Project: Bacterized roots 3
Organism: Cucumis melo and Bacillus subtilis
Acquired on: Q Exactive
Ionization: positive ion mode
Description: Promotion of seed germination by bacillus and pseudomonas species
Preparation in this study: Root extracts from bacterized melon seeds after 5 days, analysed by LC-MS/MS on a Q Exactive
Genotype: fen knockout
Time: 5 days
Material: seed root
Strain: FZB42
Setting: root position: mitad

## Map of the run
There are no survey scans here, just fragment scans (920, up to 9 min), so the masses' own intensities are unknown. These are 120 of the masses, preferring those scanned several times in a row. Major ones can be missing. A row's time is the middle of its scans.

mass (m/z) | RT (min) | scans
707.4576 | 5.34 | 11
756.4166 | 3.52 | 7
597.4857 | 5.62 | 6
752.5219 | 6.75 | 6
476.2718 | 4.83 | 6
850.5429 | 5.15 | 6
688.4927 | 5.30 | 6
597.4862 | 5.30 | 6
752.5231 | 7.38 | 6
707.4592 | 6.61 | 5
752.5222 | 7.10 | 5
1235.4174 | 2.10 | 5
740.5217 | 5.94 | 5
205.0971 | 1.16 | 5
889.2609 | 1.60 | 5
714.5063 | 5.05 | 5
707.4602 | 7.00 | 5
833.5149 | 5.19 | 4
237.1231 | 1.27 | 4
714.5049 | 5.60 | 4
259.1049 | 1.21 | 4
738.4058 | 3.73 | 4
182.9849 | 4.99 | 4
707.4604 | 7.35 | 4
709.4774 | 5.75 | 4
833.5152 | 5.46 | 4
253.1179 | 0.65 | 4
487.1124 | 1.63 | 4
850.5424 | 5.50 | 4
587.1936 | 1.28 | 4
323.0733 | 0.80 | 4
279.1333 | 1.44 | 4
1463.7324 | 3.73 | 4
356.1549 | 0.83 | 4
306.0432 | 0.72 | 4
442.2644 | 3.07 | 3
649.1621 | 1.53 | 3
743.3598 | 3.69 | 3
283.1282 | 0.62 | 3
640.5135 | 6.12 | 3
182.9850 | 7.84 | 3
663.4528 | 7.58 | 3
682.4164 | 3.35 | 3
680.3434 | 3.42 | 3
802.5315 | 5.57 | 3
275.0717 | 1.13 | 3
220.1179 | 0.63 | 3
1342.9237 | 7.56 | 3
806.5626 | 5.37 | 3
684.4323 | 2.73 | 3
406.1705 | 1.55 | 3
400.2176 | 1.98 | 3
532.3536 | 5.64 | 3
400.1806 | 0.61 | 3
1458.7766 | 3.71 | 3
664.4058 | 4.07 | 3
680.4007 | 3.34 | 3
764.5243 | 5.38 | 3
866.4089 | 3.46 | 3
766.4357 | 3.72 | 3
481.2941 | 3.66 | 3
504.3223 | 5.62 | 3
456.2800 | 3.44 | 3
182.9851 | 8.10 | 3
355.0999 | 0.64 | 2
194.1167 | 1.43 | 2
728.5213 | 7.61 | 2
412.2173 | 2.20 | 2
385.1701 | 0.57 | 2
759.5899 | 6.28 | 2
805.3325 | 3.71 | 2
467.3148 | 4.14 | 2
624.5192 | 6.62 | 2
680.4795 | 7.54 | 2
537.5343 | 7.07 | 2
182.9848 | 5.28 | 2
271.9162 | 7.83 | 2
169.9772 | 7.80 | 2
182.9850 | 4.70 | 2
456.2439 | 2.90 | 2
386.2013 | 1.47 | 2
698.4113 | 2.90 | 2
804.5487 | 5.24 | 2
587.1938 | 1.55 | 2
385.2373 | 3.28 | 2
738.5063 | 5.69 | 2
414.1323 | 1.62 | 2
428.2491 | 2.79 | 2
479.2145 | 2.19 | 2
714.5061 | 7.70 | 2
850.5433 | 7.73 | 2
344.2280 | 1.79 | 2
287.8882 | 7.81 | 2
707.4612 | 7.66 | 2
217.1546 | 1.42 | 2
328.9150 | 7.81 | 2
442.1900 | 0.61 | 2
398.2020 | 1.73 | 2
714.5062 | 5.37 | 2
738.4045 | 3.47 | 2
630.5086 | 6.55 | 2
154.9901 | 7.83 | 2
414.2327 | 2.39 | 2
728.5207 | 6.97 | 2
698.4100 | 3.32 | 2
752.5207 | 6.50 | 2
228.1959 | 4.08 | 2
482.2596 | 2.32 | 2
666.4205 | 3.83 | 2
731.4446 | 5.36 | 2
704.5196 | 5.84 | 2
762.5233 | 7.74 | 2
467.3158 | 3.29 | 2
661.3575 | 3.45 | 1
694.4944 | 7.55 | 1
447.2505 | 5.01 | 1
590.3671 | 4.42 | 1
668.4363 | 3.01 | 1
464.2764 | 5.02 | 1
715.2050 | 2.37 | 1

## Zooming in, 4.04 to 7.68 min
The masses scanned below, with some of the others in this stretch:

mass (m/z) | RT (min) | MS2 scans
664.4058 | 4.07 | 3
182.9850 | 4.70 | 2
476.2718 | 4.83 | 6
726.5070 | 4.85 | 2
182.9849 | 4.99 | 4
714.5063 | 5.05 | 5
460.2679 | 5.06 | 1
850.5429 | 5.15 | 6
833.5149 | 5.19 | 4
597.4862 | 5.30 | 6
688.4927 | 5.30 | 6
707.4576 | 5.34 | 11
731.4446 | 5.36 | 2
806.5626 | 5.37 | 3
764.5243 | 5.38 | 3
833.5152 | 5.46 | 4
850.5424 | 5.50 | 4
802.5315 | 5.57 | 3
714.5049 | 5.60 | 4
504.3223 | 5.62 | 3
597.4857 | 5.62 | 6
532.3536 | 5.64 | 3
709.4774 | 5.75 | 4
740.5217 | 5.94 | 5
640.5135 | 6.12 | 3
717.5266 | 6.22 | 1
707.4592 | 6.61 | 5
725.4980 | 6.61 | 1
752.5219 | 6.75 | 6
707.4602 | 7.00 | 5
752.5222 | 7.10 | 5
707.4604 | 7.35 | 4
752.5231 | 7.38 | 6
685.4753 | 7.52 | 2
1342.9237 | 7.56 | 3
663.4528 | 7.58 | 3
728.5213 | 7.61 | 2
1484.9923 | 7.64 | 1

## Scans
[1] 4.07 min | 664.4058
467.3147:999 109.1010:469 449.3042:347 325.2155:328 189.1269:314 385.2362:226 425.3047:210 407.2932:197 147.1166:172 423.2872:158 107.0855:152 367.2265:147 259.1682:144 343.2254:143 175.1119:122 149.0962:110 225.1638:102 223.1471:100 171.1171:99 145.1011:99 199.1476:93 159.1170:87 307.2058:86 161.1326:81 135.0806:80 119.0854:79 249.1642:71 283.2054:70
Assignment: C36H58NO10+; most likely C36H54O10 as [M+NH4]+. No structure assigned. Likely class: Steroids and steroid derivatives.
Chance of each structure for C36H54O10 [M+NH4]+: CC(C)=CC1CC(C)(O)C2C(CC3(C)C4CC=C5C(CC(OC6OC(CO)C(O)C(O)C6O)C(=O)C5(C)C)C4(C)C(=O)CC23C)O1 (in silico): 12%; something else: 88%
Peaks: 467.3147 C30H43O4+; 425.3047 C28H41O3+; 423.2872 C28H39O3+; 407.2932 C28H39O2+; 385.2362 C24H33O4+; 367.2265 C24H31O3+; 343.2254 C22H31O3+; 325.2155 C22H29O2+; 307.2058 C22H27O+; 283.2054 C20H27O+; 259.1682 C17H23O2+; 249.1642 C19H21+; 225.1638 C17H21+; 223.1471 C17H19+; 199.1476 C15H19+; 189.1269 C13H17O+; 175.1119 C12H15O+; 171.1171 C13H15+; 161.1326 C12H17+; 159.1170 C12H15+; 149.0962 C10H13O+; 147.1166 C11H15+; 145.1011 C11H13+; 135.0806 C9H11O+; 119.0854 C9H11+; 109.1010 C8H13+; 107.0855 C8H11+

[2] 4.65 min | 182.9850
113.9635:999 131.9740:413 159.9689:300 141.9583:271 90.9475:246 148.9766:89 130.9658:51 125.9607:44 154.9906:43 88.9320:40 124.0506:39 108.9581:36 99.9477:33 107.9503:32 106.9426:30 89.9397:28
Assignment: Likely inorganic or metal-containing ion.

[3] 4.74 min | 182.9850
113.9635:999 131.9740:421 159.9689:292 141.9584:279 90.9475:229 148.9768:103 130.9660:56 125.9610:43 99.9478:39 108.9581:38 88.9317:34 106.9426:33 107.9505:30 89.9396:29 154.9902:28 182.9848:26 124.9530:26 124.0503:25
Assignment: Reads as iron adduct ion (FeC5H7N2O2+).

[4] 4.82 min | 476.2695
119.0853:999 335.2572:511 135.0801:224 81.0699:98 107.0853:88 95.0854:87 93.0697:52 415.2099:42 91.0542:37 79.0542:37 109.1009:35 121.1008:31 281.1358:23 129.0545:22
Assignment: Low-mass fragments fit 119.0853 C9H11+, 107.0853 C8H11+, 95.0854 C7H11+, 93.0697 C7H9+, 81.0699 C6H9+.

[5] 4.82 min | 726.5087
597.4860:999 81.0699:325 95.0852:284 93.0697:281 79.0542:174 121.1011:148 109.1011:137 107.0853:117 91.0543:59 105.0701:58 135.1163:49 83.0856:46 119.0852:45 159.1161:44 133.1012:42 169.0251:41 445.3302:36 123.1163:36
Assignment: Tentatively CCC=CCC=CCC=CCCCCCCCC(=O)OC(COC(=O)CCCCCCCC=CCC=CCCCCC)COP(=O)(O)OC or a related isomer (C40H69O8P, [M+NH4]+).
Peaks: 169.0251 C4H10O5P+; 159.1161 C12H15+; 135.1163 C10H15+; 133.1012 C10H13+; 121.1011 C9H13+; 119.0852 C9H11+; 109.1011 C8H13+; 107.0853 C8H11+; 105.0701 C8H9+; 95.0852 C7H11+; 93.0697 C7H9+; 91.0543 C7H7+; 83.0856 C6H11+; 81.0699 C6H9+; 79.0542 C6H7+

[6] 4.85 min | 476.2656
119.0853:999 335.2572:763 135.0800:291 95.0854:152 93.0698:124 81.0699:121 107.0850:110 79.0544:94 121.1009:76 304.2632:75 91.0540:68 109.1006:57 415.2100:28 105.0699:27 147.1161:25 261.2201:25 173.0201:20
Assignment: Candidate ion formulas, none certain: C26H38NO7+ 0.25. Low-mass fragments fit 121.1009 C9H13+, 119.0853 C9H11+, 109.1006 C8H13+, 107.0850 C8H11+, 95.0854 C7H11+, 93.0698 C7H9+, 91.0540 C7H7+, 81.0699 C6H9+, 79.0544 C6H7+.

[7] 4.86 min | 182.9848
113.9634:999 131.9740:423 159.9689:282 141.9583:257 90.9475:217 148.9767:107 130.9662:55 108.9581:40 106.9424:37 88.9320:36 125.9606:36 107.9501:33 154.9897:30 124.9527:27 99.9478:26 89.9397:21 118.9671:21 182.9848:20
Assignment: Reads as iron adduct ion (FeC5H7N2O2+).

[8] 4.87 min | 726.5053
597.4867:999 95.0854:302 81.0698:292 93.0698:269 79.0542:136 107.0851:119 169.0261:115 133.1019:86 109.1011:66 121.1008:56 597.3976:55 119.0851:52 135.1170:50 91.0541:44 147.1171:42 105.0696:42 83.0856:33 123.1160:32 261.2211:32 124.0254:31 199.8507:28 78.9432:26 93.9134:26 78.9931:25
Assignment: Tentatively CCC=CCC=CCC=CCCCCCCCC(=O)OC(COC(=O)CCCCCCCC=CCC=CCCCCC)COP(=O)(O)OC or a related isomer (C40H69O8P, [M+NH4]+).
Peaks: 169.0261 C4H10O5P+; 147.1171 C11H15+; 135.1170 C10H15+; 133.1019 C10H13+; 121.1008 C9H13+; 119.0851 C9H11+; 109.1011 C8H13+; 107.0851 C8H11+; 105.0696 C8H9+; 95.0854 C7H11+; 93.0698 C7H9+; 91.0541 C7H7+; 81.0698 C6H9+; 79.0542 C6H7+

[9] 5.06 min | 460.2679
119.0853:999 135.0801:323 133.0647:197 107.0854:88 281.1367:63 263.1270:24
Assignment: C26H38NO6+; most likely C26H34O6 as [M+NH4]+. No structure assigned. This scan alone may not settle the call.
Peaks: 281.1367 C15H21O5+; 135.0801 C9H11O+; 133.0647 C9H9O+; 119.0853 C9H11+; 107.0854 C8H11+

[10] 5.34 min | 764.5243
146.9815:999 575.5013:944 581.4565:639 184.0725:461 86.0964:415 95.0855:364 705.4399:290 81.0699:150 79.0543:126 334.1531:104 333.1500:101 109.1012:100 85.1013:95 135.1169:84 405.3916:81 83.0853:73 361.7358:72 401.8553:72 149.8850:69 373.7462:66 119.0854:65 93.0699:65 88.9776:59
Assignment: Low-mass fragments fit 135.1169 C10H15+, 119.0854 C9H11+, 109.1012 C8H13+, 95.0855 C7H11+, 93.0699 C7H9+, 86.0964 C5H12N+, 85.1013 C6H13+, 83.0853 C6H11+, 81.0699 C6H9+, 79.0543 C6H7+.

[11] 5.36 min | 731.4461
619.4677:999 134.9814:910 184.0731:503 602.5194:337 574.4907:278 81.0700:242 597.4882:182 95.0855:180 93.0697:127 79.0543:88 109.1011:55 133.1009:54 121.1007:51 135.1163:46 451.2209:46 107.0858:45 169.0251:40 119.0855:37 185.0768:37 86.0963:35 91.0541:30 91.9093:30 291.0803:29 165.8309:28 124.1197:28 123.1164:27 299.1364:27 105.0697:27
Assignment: Low-mass fragments fit 133.1009 C10H13+, 121.1007 C9H13+, 109.1011 C8H13+, 95.0855 C7H11+, 93.0697 C7H9+, 81.0700 C6H9+, 79.0543 C6H7+.

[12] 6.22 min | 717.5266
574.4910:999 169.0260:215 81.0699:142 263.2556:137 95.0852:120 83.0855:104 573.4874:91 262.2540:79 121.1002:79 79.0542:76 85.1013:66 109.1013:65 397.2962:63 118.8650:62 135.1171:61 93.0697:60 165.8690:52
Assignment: The ion is C39H75NO8P+. The selected precursor is its M+1 isotope peak.

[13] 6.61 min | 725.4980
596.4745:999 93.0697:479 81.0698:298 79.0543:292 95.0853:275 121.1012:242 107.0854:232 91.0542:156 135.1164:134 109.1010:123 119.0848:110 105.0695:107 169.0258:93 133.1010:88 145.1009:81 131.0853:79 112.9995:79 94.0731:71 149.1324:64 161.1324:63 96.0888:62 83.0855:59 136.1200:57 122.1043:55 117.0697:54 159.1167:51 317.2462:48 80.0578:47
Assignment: Best ion formula, uncertain: C40H71NO8P+. The selected precursor is its M+1 isotope peak.

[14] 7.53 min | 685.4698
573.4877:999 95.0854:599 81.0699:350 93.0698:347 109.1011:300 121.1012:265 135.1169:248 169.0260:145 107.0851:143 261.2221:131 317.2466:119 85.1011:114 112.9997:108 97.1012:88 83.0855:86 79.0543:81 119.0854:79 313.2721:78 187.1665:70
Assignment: Candidate ion formulas, none certain: C38H71O6P2+ 0.32; C40H66N2O5P+ 0.14. Low-mass fragments fit 135.1169 C10H15+, 121.1012 C9H13+, 119.0854 C9H11+, 109.1011 C8H13+, 107.0851 C8H11+, 97.1012 C7H13+, 95.0854 C7H11+, 93.0698 C7H9+, 85.1011 C6H13+, 83.0855 C6H11+, 81.0699 C6H9+, 79.0543 C6H7+.

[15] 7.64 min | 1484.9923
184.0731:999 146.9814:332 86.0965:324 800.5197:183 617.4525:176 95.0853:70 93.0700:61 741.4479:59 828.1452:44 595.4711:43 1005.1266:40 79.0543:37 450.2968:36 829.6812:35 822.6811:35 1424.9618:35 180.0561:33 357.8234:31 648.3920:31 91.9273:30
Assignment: Low-mass fragments fit 95.0853 C7H11+, 93.0700 C7H9+, 86.0965 C5H12N+.

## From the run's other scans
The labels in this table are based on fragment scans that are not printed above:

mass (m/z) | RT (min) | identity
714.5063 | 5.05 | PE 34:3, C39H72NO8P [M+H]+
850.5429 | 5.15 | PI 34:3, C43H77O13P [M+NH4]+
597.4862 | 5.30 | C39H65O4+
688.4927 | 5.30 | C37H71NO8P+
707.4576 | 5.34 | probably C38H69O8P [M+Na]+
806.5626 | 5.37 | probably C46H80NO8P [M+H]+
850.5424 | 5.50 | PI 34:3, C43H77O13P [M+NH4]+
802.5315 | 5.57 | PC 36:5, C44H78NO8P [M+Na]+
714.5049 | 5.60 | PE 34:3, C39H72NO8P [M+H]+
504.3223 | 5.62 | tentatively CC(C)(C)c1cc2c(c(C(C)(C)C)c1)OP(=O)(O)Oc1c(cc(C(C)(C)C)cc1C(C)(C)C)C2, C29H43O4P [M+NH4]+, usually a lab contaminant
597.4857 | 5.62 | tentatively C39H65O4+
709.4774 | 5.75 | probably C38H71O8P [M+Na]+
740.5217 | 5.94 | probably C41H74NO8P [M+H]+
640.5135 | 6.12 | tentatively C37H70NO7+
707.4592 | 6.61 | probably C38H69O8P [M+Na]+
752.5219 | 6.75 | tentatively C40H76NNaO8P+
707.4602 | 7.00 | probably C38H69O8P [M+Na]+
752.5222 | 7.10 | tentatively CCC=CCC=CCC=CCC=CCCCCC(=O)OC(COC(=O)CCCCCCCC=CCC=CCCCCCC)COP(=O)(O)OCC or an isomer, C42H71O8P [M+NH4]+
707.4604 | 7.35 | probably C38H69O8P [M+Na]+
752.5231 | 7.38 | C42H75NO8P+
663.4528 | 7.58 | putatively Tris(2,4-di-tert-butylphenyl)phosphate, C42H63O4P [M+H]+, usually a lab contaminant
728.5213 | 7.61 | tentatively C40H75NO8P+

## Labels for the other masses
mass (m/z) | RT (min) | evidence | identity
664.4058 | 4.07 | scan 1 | probably C36H54O10 [M+NH4]+
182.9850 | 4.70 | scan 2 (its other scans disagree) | probably an inorganic or metal-containing ion
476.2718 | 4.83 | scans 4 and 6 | unknown
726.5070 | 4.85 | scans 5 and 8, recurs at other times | tentatively CCC=CCC=CCC=CCCCCCCCC(=O)OC(COC(=O)CCCCCCCC=CCC=CCCCCC)COP(=O)(O)OC or an isomer, C40H69O8P [M+NH4]+ (perhaps background, or a peak's tail)
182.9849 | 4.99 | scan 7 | probably an iron adduct ion
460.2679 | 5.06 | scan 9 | probably C26H34O6 [M+NH4]+
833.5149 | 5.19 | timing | probably [M+H]+ of the molecule that gives 850.5429 (PI 34:3)
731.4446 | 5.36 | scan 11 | unknown
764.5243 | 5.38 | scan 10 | unknown
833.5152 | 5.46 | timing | probably [M+H]+ of the molecule that gives 850.5424 (PI 34:3)
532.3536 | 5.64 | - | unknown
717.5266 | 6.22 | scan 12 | perhaps an isotope peak of C39H75NO8P+
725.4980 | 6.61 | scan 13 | perhaps an isotope peak of C40H71NO8P+
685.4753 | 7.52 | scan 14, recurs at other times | unknown (perhaps background, or a peak's tail)
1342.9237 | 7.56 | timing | probably [2M+NH4]+ of the molecule that gives 663.4528 (putatively Tris(2,4-di-tert-butylphenyl)phosphate), usually a lab contaminant
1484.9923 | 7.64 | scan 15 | unknown

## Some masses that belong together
- At 5.15 min, 2 masses probably come from one molecule, PI 34:3 (C43H77O13P): 850.5429 [M+NH4]+ and 833.5149 [M+H]+.
- At 5.50 min, 2 masses probably come from one molecule, PI 34:3 (C43H77O13P): 850.5424 [M+NH4]+ and 833.5152 [M+H]+.
- At 7.58 min, 2 masses probably come from one molecule, putatively Tris(2,4-di-tert-butylphenyl)phosphate (C42H63O4P), usually a lab contaminant: 663.4528 [M+H]+ and 1342.9237 [2M+NH4]+.